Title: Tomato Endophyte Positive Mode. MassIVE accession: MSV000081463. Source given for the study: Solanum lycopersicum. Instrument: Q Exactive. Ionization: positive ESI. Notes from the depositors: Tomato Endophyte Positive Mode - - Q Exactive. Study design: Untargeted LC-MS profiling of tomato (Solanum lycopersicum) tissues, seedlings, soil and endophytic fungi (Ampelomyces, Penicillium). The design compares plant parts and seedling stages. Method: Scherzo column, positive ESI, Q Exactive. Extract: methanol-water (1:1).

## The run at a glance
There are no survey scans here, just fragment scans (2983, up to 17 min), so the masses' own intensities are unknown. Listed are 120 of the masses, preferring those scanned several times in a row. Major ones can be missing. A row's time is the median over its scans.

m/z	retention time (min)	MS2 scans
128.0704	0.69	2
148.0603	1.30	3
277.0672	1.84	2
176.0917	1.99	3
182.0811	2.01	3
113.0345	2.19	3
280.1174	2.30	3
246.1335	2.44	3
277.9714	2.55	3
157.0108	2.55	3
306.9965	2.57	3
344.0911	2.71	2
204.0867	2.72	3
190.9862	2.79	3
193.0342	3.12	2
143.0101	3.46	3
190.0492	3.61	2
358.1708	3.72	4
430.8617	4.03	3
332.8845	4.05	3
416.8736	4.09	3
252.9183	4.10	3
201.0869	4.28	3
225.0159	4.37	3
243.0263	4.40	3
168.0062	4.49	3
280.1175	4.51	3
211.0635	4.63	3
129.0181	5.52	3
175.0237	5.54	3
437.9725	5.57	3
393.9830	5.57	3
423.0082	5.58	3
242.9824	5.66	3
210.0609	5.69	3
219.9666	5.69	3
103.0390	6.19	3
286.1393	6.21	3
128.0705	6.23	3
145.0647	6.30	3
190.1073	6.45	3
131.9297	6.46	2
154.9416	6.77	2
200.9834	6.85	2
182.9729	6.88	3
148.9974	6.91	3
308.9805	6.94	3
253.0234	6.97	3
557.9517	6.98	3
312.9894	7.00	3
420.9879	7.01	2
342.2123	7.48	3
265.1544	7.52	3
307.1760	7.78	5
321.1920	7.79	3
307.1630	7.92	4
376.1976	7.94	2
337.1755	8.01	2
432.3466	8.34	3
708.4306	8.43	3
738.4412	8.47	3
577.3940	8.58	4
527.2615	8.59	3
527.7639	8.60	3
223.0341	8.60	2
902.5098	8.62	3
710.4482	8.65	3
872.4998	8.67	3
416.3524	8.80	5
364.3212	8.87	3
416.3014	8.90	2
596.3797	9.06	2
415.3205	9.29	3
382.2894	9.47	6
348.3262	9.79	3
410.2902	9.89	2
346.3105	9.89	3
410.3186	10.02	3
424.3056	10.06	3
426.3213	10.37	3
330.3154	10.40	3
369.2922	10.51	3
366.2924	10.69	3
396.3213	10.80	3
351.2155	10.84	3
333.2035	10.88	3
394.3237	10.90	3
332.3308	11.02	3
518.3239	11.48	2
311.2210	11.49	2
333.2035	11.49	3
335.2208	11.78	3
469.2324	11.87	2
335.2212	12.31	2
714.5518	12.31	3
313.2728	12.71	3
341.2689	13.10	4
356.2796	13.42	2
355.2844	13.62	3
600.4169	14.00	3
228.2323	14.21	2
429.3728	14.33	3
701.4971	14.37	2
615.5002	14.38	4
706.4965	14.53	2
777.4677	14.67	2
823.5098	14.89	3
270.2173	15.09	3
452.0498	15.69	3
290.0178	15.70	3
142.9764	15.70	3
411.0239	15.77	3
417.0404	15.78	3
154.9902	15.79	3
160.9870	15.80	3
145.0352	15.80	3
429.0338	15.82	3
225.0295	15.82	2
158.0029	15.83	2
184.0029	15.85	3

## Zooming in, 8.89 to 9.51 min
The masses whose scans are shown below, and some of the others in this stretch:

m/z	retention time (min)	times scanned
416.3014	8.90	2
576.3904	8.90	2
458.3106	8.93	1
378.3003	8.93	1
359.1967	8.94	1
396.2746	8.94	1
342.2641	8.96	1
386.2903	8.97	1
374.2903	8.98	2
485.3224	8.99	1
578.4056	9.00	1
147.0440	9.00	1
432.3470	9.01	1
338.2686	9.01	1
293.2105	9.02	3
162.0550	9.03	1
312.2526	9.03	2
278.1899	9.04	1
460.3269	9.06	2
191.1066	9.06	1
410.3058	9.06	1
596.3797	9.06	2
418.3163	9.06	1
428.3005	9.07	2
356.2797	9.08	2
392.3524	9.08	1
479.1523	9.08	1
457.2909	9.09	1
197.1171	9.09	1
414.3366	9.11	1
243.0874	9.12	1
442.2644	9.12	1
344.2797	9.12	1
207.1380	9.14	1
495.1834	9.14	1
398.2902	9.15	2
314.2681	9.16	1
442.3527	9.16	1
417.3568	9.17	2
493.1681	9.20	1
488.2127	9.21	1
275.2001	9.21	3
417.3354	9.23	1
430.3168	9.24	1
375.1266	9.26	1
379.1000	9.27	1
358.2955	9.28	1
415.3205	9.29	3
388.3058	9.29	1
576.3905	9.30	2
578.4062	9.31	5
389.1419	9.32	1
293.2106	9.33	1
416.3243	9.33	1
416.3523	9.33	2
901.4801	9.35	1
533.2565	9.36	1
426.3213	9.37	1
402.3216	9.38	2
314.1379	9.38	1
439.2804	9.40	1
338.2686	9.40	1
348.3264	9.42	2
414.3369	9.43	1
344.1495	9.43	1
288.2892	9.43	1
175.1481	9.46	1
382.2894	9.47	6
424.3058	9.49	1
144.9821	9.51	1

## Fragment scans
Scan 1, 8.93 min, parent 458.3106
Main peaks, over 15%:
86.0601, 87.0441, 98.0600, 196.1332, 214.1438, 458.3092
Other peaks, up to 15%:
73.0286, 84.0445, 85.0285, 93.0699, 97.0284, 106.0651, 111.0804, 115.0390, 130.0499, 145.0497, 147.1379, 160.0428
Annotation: Best ion formula, uncertain: C24H44NO7+.
Peak assignments: 73.0286: C3H5O2+; 84.0445: C4H6NO+; 85.0285: C4H5O2+; 86.0601: C4H8NO+; 87.0441: C4H7O2+; 93.0699: C7H9+; 97.0284: C5H5O2+; 98.0600: C5H8NO+; 106.0651: C7H8N+; 111.0804: C7H11O+; 115.0390: C5H7O3+; 130.0499: C5H8NO3+; 145.0497: C6H9O4+; 147.1379: C8H19O2+; 196.1332: C11H18NO2+; 214.1438: C11H20NO3+; 458.3092: C24H44NO7+ precursor

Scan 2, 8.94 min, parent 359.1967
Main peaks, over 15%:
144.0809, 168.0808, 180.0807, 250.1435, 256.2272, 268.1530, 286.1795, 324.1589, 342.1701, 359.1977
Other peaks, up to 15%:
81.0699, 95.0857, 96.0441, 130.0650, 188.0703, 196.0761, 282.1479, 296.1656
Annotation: Best ion formula, uncertain: C20H27N2O4+.
Peak assignments: 81.0699: C6H9+; 95.0857: C7H11+; 96.0441: C5H6NO+; 130.0650: C9H8N+; 144.0809: C10H10N+; 168.0808: C12H10N+ (loss of C8H17NO4); 180.0807: C13H10N+ (loss of C7H17NO4); 188.0703: C11H10NO2+ (loss of C9H17NO2); 196.0761: C13H10NO+ (loss of C7H17NO3); 250.1435: C14H20NO3+ (loss of C6H7NO); 282.1479: C18H20NO2+ (loss of C2H7NO2); 286.1795: C18H24NO2+ (loss of C2H3NO2); 296.1656: C19H22NO2+ (loss of CH5NO2); 324.1589: C20H22NO3+ (loss of H2O + NH3); 342.1701: C20H24NO4+ (loss of NH3); 359.1977: C20H27N2O4+ precursor

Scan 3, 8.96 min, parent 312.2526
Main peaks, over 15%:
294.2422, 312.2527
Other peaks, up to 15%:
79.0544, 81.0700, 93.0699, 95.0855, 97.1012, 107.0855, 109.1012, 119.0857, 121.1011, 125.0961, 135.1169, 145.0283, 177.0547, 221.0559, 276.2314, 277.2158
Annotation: Composition C18H34NO3+; not identified further.
Peak assignments: 79.0544: C6H7+; 81.0700: C6H9+; 93.0699: C7H9+; 95.0855: C7H11+; 97.1012: C7H13+; 107.0855: C8H11+; 109.1012: C8H13+; 119.0857: C9H11+; 121.1011: C9H13+ (loss of C9H21NO3); 125.0961: C8H13O+ (loss of C10H21NO2); 135.1169: C10H15+ (loss of C8H19NO3); 276.2314: C18H30NO+ (loss of 2 H2O); 277.2158: C18H29O2+ (loss of H2O + NH3); 294.2422: C18H32NO2+ (loss of H2O); 312.2527: C18H34NO3+ precursor

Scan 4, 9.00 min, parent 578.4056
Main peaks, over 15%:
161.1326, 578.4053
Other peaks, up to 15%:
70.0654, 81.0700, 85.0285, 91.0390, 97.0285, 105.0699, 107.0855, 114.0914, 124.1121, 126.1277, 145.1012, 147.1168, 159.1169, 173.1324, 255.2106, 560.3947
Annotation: Composition C33H56NO7+; not identified further. Likely class: Steroids and steroid derivatives.
Peak assignments: 70.0654: C4H8N+; 81.0700: C6H9+; 85.0285: C4H5O2+; 91.0390: C3H7O3+; 97.0285: C5H5O2+; 105.0699: C8H9+; 107.0855: C8H11+; 114.0914: C6H12NO+; 124.1121: C8H14N+; 126.1277: C8H16N+; 145.1012: C11H13+; 147.1168: C11H15+; 159.1169: C12H15+; 161.1326: C12H17+; 173.1324: C13H17+; 255.2106: C19H27+; 560.3947: C33H54NO6+ (loss of H2O); 578.4053: C33H56NO7+ precursor

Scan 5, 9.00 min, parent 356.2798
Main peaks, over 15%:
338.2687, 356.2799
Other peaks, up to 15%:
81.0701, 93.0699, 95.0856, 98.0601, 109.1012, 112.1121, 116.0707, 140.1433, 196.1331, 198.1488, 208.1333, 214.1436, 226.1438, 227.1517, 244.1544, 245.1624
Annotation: Best ion formula, uncertain: C20H38NO4+.
Peak assignments: 81.0701: C6H9+; 93.0699: C7H9+; 95.0856: C7H11+; 98.0601: C5H8NO+; 109.1012: C8H13+; 112.1121: C7H14N+; 116.0707: C5H10NO2+; 140.1433: C9H18N+; 196.1331: C11H18NO2+ (loss of C9H20O2); 198.1488: C11H20NO2+ (loss of C9H18O2); 214.1436: C11H20NO3+ (loss of C9H18O); 226.1438: C12H20NO3+ (loss of C8H18O); 244.1544: C12H22NO4+ (loss of C8H16); 338.2687: C20H36NO3+ (loss of H2O); 356.2799: C20H38NO4+ precursor

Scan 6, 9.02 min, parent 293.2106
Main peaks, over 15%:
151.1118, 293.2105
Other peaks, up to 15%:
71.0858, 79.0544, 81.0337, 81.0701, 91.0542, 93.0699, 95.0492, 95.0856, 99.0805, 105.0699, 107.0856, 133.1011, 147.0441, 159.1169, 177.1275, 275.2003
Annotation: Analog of FA 18:3;O; mass difference -2.0157, -H2. That gives C18H28O3 ([M+H]+). The formula is firmer than the structure.
Peak assignments: 71.0858: C5H11+; 79.0544: C6H7+; 81.0337: C5H5O+; 81.0701: C6H9+; 91.0542: C7H7+; 93.0699: C7H9+; 95.0492: C6H7O+ (loss of C12H22O2); 95.0856: C7H11+ (loss of C11H18O3); 99.0805: C6H11O+ (loss of C12H18O2); 105.0699: C8H9+ (loss of C10H20O3); 107.0856: C8H11+ (loss of C10H18O3); 133.1011: C10H13+ (loss of C8H16O3); 151.1118: C10H15O+ (loss of C8H14O2); 159.1169: C12H15+ (loss of C6H14O3); 177.1275: C12H17O+ (loss of C6H12O2); 275.2003: C18H27O2+ (loss of H2O); 293.2105: C18H29O3+ precursor

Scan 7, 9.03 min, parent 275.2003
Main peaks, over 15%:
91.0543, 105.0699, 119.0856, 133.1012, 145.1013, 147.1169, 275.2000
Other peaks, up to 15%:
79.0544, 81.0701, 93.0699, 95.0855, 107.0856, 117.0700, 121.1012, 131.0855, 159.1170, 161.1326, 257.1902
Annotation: Composition C18H27O2+; not identified further. Likely class: Fatty Acyls.
Peak assignments: 79.0544: C6H7+ (loss of C12H20O2); 81.0701: C6H9+ (loss of C12H18O2); 91.0543: C7H7+ (loss of C11H20O2); 93.0699: C7H9+ (loss of C11H18O2); 95.0855: C7H11+ (loss of C11H16O2); 105.0699: C8H9+ (loss of C10H18O2); 107.0856: C8H11+ (loss of C10H16O2); 117.0700: C9H9+ (loss of C9H18O2); 119.0856: C9H11+ (loss of C9H16O2); 121.1012: C9H13+ (loss of C9H14O2); 131.0855: C10H11+ (loss of C8H16O2); 133.1012: C10H13+ (loss of C8H14O2); 145.1013: C11H13+ (loss of C7H14O2); 147.1169: C11H15+ (loss of C7H12O2); 159.1170: C12H15+ (loss of C6H12O2); 161.1326: C12H17+ (loss of C6H10O2); 257.1902: C18H25O+ (loss of H2O); 275.2000: C18H27O2+ precursor

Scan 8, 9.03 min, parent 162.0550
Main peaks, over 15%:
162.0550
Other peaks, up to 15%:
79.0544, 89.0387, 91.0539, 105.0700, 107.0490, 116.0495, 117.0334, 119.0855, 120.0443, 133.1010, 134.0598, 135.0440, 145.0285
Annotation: Composition C9H8NO2+; not identified further.
Peak assignments: 79.0544: C6H7+ (loss of C3HNO2); 89.0387: C7H5+ (loss of C2H3NO2); 91.0539: C7H7+ (loss of C2HNO2); 107.0490: C7H7O+ (loss of C2HNO); 116.0495: C8H6N+ (loss of CH2O2); 117.0334: C8H5O+ (loss of CH3NO); 120.0443: C7H6NO+ (loss of C2H2O); 134.0598: C8H8NO+ (loss of CO); 135.0440: C8H7O2+ (loss of HCN); 145.0285: C9H5O2+ (loss of NH3); 162.0550: C9H8NO2+ precursor

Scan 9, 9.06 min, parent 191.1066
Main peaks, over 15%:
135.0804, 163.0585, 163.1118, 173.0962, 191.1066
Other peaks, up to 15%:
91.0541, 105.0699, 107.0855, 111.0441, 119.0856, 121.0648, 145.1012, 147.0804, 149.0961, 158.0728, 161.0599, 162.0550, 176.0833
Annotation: Composition C12H15O2+; not identified further.
Possible structures for C12H14O2 [M+H]+ (probability): 5-hydroxy-2,4,6-trimethyl-2,3-dihydroinden-1-one, Cc1cc2c(c(C)c1O)CC(C)C2=O: 7%; 7-hydroxy-5,8-dimethyl-3,4-dihydro-2H-naphthalen-1-one, Cc1cc(O)c(C)c2c1CCCC2=O: 6%; 4-hydroxy-2,5,7-trimethyl-2,3-dihydroinden-1-one, Cc1cc(C)c2c(c1O)CC(C)C2=O: 6%; other: 81%
Peak assignments: 105.0699: C8H9+ (loss of C4H6O2); 111.0441: C6H7O2+ (loss of C6H8); 121.0648: C8H9O+ (loss of C4H6O); 135.0804: C9H11O+ (loss of C3H4O); 145.1012: C11H13+ (loss of CH2O2); 163.1118: C11H15O+ (loss of CO); 173.0962: C12H13O+ (loss of H2O); 176.0833: C11H12O2+•; 191.1066: C12H15O2+ precursor

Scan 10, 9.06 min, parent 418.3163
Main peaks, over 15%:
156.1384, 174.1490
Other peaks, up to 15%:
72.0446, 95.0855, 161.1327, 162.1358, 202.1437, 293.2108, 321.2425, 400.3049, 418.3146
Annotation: Best ion formula, uncertain: C22H44NO6+. This ion alone may not settle the call.
Peak assignments: 95.0855: C7H11+; 156.1384: C9H18NO+; 174.1490: C9H20NO2+; 400.3049: C22H42NO5+ (loss of H2O); 418.3146: C22H44NO6+ precursor

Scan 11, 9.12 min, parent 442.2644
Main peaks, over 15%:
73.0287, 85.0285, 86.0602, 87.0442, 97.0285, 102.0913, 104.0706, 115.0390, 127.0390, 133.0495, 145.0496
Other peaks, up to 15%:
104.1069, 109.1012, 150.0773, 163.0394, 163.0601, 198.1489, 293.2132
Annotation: Composition C19H40NO10+; not identified further. Likely class: Fatty Acyls.
Peak assignments: 73.0287: C3H5O2+; 85.0285: C4H5O2+; 87.0442: C4H7O2+; 97.0285: C5H5O2+; 109.1012: C8H13+; 115.0390: C5H7O3+; 127.0390: C6H7O3+; 133.0495: C5H9O4+; 145.0496: C6H9O4+; 163.0394: C9H7O3+; 163.0601: C6H11O5+; 198.1489: C11H20NO2+

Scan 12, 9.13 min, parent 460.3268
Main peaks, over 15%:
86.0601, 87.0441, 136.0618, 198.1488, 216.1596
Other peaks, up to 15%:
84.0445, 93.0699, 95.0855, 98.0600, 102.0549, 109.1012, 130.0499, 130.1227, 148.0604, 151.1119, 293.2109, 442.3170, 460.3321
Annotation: Best ion formula, uncertain: C24H46NO7+.
Peak assignments: 84.0445: C4H6NO+; 86.0601: C4H8NO+; 87.0441: C4H7O2+; 95.0855: C7H11+; 98.0600: C5H8NO+; 109.1012: C8H13+; 130.0499: C5H8NO3+; 130.1227: C7H16NO+; 148.0604: C5H10NO4+; 198.1488: C11H20NO2+; 216.1596: C11H22NO3+; 442.3170: C24H44NO6+ (loss of H2O); 460.3321: C24H46NO7+ precursor

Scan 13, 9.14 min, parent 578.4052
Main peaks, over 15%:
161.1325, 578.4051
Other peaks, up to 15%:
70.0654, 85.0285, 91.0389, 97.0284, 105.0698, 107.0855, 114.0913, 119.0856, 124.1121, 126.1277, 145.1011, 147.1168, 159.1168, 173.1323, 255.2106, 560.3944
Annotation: Composition C33H56NO7+; not identified further. Likely class: Steroids and steroid derivatives.
Peak assignments: 70.0654: C4H8N+; 85.0285: C4H5O2+; 91.0389: C3H7O3+; 97.0284: C5H5O2+; 105.0698: C8H9+; 107.0855: C8H11+; 114.0913: C6H12NO+; 119.0856: C9H11+; 124.1121: C8H14N+; 126.1277: C8H16N+; 145.1011: C11H13+; 147.1168: C11H15+; 159.1168: C12H15+; 161.1325: C12H17+; 173.1323: C13H17+; 255.2106: C19H27+; 560.3944: C33H54NO6+ (loss of H2O); 578.4051: C33H56NO7+ precursor

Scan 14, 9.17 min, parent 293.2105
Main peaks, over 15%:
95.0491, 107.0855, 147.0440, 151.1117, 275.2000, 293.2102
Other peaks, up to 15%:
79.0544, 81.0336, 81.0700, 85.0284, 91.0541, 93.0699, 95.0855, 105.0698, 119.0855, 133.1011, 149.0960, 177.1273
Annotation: Composition C18H29O3+; not identified further.
Peak assignments: 79.0544: C6H7+; 81.0336: C5H5O+; 81.0700: C6H9+; 85.0284: C4H5O2+; 91.0541: C7H7+; 93.0699: C7H9+; 95.0491: C6H7O+ (loss of C12H22O2); 95.0855: C7H11+ (loss of C11H18O3); 105.0698: C8H9+ (loss of C10H20O3); 107.0855: C8H11+ (loss of C10H18O3); 119.0855: C9H11+ (loss of C9H18O3); 133.1011: C10H13+ (loss of C8H16O3); 147.0440: C9H7O2+; 149.0960: C10H13O+ (loss of C8H16O2); 151.1117: C10H15O+ (loss of C8H14O2); 177.1273: C12H17O+ (loss of C6H12O2); 275.2000: C18H27O2+ (loss of H2O); 293.2102: C18H29O3+ precursor

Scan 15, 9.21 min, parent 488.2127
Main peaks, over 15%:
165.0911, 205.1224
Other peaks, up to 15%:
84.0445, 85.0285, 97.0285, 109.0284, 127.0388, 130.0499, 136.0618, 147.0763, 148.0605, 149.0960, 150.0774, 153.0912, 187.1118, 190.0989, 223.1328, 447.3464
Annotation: Likely formula C22H30O11 ([M+NH4]+, ion C22H34NO11+).
Peak assignments: 85.0285: C4H5O2+; 127.0388: C6H7O3+; 165.0911: C10H13O2+; 205.1224: C13H17O2+; 223.1328: C13H19O3+

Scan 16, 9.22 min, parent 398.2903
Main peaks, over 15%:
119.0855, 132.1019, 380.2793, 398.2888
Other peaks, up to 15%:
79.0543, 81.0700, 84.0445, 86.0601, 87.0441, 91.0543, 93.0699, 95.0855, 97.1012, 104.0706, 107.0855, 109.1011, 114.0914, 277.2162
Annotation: Best ion formula, uncertain: C22H40NO5+.
Peak assignments: 79.0543: C6H7+; 81.0700: C6H9+; 84.0445: C4H6NO+; 86.0601: C4H8NO+; 87.0441: C4H7O2+; 91.0543: C7H7+; 93.0699: C7H9+; 95.0855: C7H11+; 97.1012: C7H13+; 104.0706: C4H10NO2+; 107.0855: C8H11+; 109.1011: C8H13+; 114.0914: C6H12NO+; 119.0855: C9H11+; 132.1019: C6H14NO2+; 277.2162: C18H29O2+ (loss of C4H11NO3); 380.2793: C22H38NO4+ (loss of H2O); 398.2888: C22H40NO5+ precursor

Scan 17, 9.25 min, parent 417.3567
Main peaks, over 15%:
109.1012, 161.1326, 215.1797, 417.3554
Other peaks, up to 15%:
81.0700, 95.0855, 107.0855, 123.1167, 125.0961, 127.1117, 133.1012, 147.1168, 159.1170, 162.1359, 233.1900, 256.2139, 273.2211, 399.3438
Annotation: Best formula C24H48O5 as [M+H]+; not identified further.
Peak assignments: 81.0700: C6H9+; 95.0855: C7H11+; 107.0855: C8H11+; 109.1012: C8H13+; 123.1167: C9H15+; 125.0961: C8H13O+; 127.1117: C8H15O+; 133.1012: C10H13+; 147.1168: C11H15+; 159.1170: C12H15+; 161.1326: C12H17+; 215.1797: C16H23+; 417.3554: C24H49O5+ precursor

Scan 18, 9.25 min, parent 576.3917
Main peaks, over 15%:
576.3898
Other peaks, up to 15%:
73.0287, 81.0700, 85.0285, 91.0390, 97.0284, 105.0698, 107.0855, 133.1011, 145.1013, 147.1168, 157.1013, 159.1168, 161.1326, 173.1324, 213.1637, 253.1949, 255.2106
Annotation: Likely formula C33H53NO7 ([M+H]+, ion C33H54NO7+). Likely class: Steroids and steroid derivatives.
Peak assignments: 73.0287: C3H5O2+; 81.0700: C6H9+; 85.0285: C4H5O2+; 91.0390: C3H7O3+; 97.0284: C5H5O2+; 105.0698: C8H9+; 107.0855: C8H11+; 133.1011: C10H13+; 145.1013: C11H13+; 147.1168: C11H15+; 157.1013: C12H13+; 159.1168: C12H15+; 161.1326: C12H17+; 173.1324: C13H17+; 213.1637: C16H21+; 253.1949: C19H25+; 255.2106: C19H27+; 576.3898: C33H54NO7+ precursor

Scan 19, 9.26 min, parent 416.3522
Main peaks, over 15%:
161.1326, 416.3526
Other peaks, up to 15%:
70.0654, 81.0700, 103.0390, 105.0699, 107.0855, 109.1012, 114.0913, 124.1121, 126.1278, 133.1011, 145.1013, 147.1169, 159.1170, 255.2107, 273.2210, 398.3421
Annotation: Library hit: Tomatidine; C27H45NO2; [M+H]+; CC1CCC2(NC1)OC1CC3C4CCC5CC(O)CCC5(C)C4CCC3(C)C1C2C.
Peak assignments: 70.0654: C4H8N+; 81.0700: C6H9+; 105.0699: C8H9+; 107.0855: C8H11+; 109.1012: C8H13+; 114.0913: C6H12NO+; 124.1121: C8H14N+; 126.1278: C8H16N+; 133.1011: C10H13+; 145.1013: C11H13+; 147.1169: C11H15+; 159.1170: C12H15+; 161.1326: C12H17+; 255.2107: C19H27+ (loss of C8H19NO2); 273.2210: C19H29O+ (loss of C8H17NO); 398.3421: C27H44NO+ (loss of H2O); 416.3526: C27H46NO2+ precursor

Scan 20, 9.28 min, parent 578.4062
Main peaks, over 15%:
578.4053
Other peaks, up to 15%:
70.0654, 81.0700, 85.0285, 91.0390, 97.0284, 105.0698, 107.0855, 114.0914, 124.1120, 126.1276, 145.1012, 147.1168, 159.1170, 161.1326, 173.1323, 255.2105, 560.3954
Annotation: Likely formula C33H55NO7 ([M+H]+, ion C33H56NO7+). Likely class: Steroids and steroid derivatives.
Possible structures for C33H55NO7 [M+H]+ (probability): CC1CCC2(NC1)OC1CC3C4CCC5CC(OC6OC(CO)C(O)C(O)C6O)CCC5(C)C4CCC3(C)C1C2C: 46%; other: 54%
Peak assignments: 70.0654: C4H8N+; 81.0700: C6H9+; 85.0285: C4H5O2+; 91.0390: C3H7O3+; 97.0284: C5H5O2+; 105.0698: C8H9+; 107.0855: C8H11+; 114.0914: C6H12NO+; 124.1120: C8H14N+; 126.1276: C8H16N+; 145.1012: C11H13+; 147.1168: C11H15+; 159.1170: C12H15+; 161.1326: C12H17+; 173.1323: C13H17+; 255.2105: C19H27+; 560.3954: C33H54NO6+ (loss of H2O); 578.4053: C33H56NO7+ precursor

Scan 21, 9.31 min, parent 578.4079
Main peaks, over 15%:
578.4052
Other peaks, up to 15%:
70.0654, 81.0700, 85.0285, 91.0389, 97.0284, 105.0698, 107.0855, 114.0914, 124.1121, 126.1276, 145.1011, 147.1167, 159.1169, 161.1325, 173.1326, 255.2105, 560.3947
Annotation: Likely formula C33H55NO7 ([M+H]+, ion C33H56NO7+). Likely class: Steroids and steroid derivatives.
Possible structures for C33H55NO7 [M+H]+ (probability): CC1CCC2(NC1)OC1CC3C4CCC5CC(OC6OC(CO)C(O)C(O)C6O)CCC5(C)C4CCC3(C)C1C2C: 46%; other: 54%
Peak assignments: 70.0654: C4H8N+; 81.0700: C6H9+; 85.0285: C4H5O2+; 91.0389: C3H7O3+; 97.0284: C5H5O2+; 105.0698: C8H9+; 107.0855: C8H11+; 114.0914: C6H12NO+; 124.1121: C8H14N+; 126.1276: C8H16N+; 145.1011: C11H13+; 147.1167: C11H15+; 159.1169: C12H15+; 161.1325: C12H17+; 173.1326: C13H17+; 255.2105: C19H27+; 560.3947: C33H54NO6+ (loss of H2O); 578.4052: C33H56NO7+ precursor

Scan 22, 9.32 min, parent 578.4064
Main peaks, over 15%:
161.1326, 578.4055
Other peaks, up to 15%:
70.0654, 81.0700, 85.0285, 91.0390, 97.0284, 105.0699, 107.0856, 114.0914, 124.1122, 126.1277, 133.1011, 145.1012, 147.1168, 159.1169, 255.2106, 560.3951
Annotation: Likely formula C33H55NO7 ([M+H]+, ion C33H56NO7+). Likely class: Steroids and steroid derivatives.
Possible structures for C33H55NO7 [M+H]+ (probability): CC1CCC2(NC1)OC1CC3C4CCC5CC(OC6OC(CO)C(O)C(O)C6O)CCC5(C)C4CCC3(C)C1C2C: 46%; other: 54%
Peak assignments: 70.0654: C4H8N+; 81.0700: C6H9+; 85.0285: C4H5O2+; 91.0390: C3H7O3+; 97.0284: C5H5O2+; 105.0699: C8H9+; 107.0856: C8H11+; 114.0914: C6H12NO+; 124.1122: C8H14N+; 126.1277: C8H16N+; 133.1011: C10H13+; 145.1012: C11H13+; 147.1168: C11H15+; 159.1169: C12H15+; 161.1326: C12H17+; 255.2106: C19H27+; 560.3951: C33H54NO6+ (loss of H2O); 578.4055: C33H56NO7+ precursor

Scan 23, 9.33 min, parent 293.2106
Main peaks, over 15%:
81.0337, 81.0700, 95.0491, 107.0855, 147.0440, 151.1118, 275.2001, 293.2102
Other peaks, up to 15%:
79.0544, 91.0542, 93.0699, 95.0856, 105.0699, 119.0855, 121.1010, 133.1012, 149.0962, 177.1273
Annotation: Composition C18H29O3+; not identified further.
Peak assignments: 79.0544: C6H7+; 81.0337: C5H5O+; 81.0700: C6H9+; 91.0542: C7H7+; 93.0699: C7H9+; 95.0491: C6H7O+ (loss of C12H22O2); 95.0856: C7H11+ (loss of C11H18O3); 105.0699: C8H9+ (loss of C10H20O3); 107.0855: C8H11+ (loss of C10H18O3); 119.0855: C9H11+ (loss of C9H18O3); 121.1010: C9H13+ (loss of C9H16O3); 133.1012: C10H13+ (loss of C8H16O3); 147.0440: C9H7O2+; 149.0962: C10H13O+ (loss of C8H16O2); 151.1118: C10H15O+ (loss of C8H14O2); 177.1273: C12H17O+ (loss of C6H12O2); 275.2001: C18H27O2+ (loss of H2O); 293.2102: C18H29O3+ precursor

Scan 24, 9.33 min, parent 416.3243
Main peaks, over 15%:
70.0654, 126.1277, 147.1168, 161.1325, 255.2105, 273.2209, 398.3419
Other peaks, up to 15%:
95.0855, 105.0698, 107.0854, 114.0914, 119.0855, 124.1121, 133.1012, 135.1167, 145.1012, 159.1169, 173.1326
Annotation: Small ions: 173.1326 C13H17+, 161.1325 C12H17+, 159.1169 C12H15+, 147.1168 C11H15+, 145.1012 C11H13+, 135.1167 C10H15+, 133.1012 C10H13+, 126.1277 C8H16N+, 124.1121 C8H14N+, 119.0855 C9H11+, 114.0914 C6H12NO+, 107.0854 C8H11+, 105.0698 C8H9+, 95.0855 C7H11+, 70.0654 C4H8N+. Commonly read as 70.0654 (proline immonium), though other structures fit.

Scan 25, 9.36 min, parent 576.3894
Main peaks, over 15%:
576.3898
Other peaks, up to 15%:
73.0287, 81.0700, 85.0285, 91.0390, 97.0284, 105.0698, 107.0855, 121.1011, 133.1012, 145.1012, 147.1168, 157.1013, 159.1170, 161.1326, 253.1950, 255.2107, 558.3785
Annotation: Composition C33H54NO7+; not identified further. Likely class: Steroids and steroid derivatives.
Peak assignments: 73.0287: C3H5O2+; 81.0700: C6H9+; 85.0285: C4H5O2+; 91.0390: C3H7O3+; 97.0284: C5H5O2+; 105.0698: C8H9+; 107.0855: C8H11+; 121.1011: C9H13+; 133.1012: C10H13+; 145.1012: C11H13+; 147.1168: C11H15+; 157.1013: C12H13+; 159.1170: C12H15+; 161.1326: C12H17+; 253.1950: C19H25+; 255.2107: C19H27+; 558.3785: C33H52NO6+ (loss of H2O); 576.3898: C33H54NO7+ precursor

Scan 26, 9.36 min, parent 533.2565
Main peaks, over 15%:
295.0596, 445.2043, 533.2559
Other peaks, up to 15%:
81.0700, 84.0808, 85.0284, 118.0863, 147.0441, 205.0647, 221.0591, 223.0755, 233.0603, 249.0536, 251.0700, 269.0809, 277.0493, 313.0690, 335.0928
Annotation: Likely formula C23H42O12 ([M+Na]+, ion C23H42NaO12+).
Peak assignments: 81.0700: C6H9+; 85.0284: C4H5O2+; 147.0441: C9H7O2+; 205.0647: C15H9O+; 221.0591: C15H9O2+; 223.0755: C15H11O2+; 233.0603: C16H9O2+; 251.0700: C16H11O3+; 269.0809: C16H13O4+; 445.2043: C19H34NaO10+ (loss of C4H8O2); 533.2559: C23H42NaO12+ precursor

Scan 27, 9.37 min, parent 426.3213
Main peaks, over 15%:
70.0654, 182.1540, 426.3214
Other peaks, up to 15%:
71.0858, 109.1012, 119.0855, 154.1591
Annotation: Best ion formula, uncertain: C24H44NO5+.
Peak assignments: 70.0654: C4H8N+; 182.1540: C11H20NO+; 426.3214: C24H44NO5+ precursor

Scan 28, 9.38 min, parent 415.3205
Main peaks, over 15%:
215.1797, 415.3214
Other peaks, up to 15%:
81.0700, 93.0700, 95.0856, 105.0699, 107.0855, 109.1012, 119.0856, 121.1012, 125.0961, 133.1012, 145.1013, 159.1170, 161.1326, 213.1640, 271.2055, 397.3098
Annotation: Composition C27H43O3+; not identified further.
Peak assignments: 81.0700: C6H9+; 93.0700: C7H9+; 95.0856: C7H11+; 105.0699: C8H9+; 107.0855: C8H11+; 109.1012: C8H13+; 119.0856: C9H11+; 121.1012: C9H13+; 125.0961: C8H13O+; 133.1012: C10H13+; 145.1013: C11H13+; 159.1170: C12H15+; 161.1326: C12H17+; 213.1640: C16H21+; 215.1797: C16H23+; 271.2055: C19H27O+ (loss of C8H16O2); 397.3098: C27H41O2+ (loss of H2O); 415.3214: C27H43O3+ precursor

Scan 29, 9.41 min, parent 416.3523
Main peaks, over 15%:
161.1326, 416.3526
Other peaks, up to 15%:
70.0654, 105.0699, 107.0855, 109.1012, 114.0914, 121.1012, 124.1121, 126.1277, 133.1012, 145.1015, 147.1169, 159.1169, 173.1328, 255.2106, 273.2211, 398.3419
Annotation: [M+H]+, C27H45NO2, CC1CCC2(NC1)OC1CC3C4CCC5CC(O)CCC5(C)C4CCC3(C)C1C2C, Tomatidine [level 2].
Peak assignments: 70.0654: C4H8N+; 105.0699: C8H9+; 107.0855: C8H11+; 109.1012: C8H13+; 114.0914: C6H12NO+; 121.1012: C9H13+; 124.1121: C8H14N+; 126.1277: C8H16N+; 133.1012: C10H13+; 145.1015: C11H13+; 147.1169: C11H15+; 159.1169: C12H15+; 161.1326: C12H17+; 173.1328: C13H17+; 255.2106: C19H27+ (loss of C8H19NO2); 273.2211: C19H29O+ (loss of C8H17NO); 398.3419: C27H44NO+ (loss of H2O); 416.3526: C27H46NO2+ precursor

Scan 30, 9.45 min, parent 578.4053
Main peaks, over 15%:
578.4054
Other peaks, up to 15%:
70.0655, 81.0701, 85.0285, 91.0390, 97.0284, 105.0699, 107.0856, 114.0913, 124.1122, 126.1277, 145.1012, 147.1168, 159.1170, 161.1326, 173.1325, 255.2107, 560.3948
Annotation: Composition C33H56NO7+; not identified further.
Peak assignments: 70.0655: C4H8N+; 81.0701: C6H9+; 85.0285: C4H5O2+; 91.0390: C3H7O3+; 97.0284: C5H5O2+; 105.0699: C8H9+; 107.0856: C8H11+; 114.0913: C6H12NO+; 124.1122: C8H14N+; 126.1277: C8H16N+; 145.1012: C11H13+; 147.1168: C11H15+; 159.1170: C12H15+; 161.1326: C12H17+; 173.1325: C13H17+; 255.2107: C19H27+; 560.3948: C33H54NO6+ (loss of H2O); 578.4054: C33H56NO7+ precursor

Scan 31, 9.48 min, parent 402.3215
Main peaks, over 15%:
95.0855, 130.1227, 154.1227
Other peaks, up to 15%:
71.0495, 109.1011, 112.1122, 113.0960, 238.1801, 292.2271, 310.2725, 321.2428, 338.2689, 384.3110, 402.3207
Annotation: Likely formula C22H43NO5 ([M+H]+, ion C22H44NO5+).
Peak assignments: 71.0495: C4H7O+; 95.0855: C7H11+; 113.0960: C7H13O+; 130.1227: C7H16NO+; 154.1227: C9H16NO+; 338.2689: C20H36NO3+; 384.3110: C22H42NO4+ (loss of H2O); 402.3207: C22H44NO5+ precursor

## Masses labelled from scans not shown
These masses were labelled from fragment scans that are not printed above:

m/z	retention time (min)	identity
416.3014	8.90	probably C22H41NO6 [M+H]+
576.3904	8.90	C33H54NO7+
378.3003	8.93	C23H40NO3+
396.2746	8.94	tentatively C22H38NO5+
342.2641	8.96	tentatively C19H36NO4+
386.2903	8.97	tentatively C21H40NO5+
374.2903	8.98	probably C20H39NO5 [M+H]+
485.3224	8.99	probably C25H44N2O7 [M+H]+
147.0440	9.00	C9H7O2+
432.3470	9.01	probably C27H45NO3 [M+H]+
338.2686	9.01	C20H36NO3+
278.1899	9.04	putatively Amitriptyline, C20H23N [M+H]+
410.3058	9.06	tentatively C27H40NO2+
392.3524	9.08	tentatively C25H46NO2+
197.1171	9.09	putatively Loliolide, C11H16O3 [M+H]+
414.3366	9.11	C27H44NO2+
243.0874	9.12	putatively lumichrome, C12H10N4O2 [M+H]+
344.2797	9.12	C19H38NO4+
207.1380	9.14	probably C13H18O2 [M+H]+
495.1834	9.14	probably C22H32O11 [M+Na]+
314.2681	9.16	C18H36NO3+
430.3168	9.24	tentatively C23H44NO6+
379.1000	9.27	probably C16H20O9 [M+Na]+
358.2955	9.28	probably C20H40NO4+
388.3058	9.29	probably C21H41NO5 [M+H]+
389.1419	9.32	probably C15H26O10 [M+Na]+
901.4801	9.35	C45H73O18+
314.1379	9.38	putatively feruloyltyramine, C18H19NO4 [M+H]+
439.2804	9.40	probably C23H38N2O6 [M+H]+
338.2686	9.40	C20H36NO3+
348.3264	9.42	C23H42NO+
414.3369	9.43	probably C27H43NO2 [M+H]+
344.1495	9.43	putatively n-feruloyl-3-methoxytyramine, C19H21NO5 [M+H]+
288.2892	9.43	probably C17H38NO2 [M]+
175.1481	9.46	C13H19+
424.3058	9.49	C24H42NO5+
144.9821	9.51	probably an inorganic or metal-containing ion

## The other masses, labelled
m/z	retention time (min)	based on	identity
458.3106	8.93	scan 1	tentatively C24H44NO7+
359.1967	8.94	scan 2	tentatively C20H27N2O4+
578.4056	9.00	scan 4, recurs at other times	C33H56NO7+ (perhaps background, or a peak's tail)
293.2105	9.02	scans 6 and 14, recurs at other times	probably C18H28O3 [M+H]+ (perhaps background, or a peak's tail)
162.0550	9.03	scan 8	C9H8NO2+
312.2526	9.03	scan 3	C18H34NO3+
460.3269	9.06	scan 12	tentatively C24H46NO7+
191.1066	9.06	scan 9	C12H15O2+
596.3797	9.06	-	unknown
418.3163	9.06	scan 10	tentatively C22H44NO6+
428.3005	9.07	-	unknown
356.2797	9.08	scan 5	tentatively C20H38NO4+
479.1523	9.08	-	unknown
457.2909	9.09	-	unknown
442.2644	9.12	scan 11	C19H40NO10+
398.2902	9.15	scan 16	tentatively C22H40NO5+
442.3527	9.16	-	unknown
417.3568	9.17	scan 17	probably C24H48O5 [M+H]+
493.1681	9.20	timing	probably [M+Na]+ of the molecule that gives 488.2127 (C22H30O11)
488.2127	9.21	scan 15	probably C22H30O11 [M+NH4]+
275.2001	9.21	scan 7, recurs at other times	C18H27O2+ (perhaps background, or a peak's tail)
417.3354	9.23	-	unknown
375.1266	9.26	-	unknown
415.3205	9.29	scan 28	C27H43O3+
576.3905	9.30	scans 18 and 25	probably C33H53NO7 [M+H]+
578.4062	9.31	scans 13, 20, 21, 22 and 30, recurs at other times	probably C33H55NO7 [M+H]+ (perhaps background, or a peak's tail)
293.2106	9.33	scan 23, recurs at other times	C18H29O3+ (perhaps background, or a peak's tail)
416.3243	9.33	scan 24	unknown
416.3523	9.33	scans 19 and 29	putatively Tomatidine, C27H45NO2 [M+H]+
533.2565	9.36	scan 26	probably C23H42O12 [M+Na]+
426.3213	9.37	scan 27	tentatively C24H44NO5+
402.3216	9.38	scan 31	probably C22H43NO5 [M+H]+
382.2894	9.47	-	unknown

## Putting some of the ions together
- At 9.21 min, 2 masses probably come from one molecule, C22H30O11: 488.2127 [M+NH4]+ and 493.1681 [M+Na]+.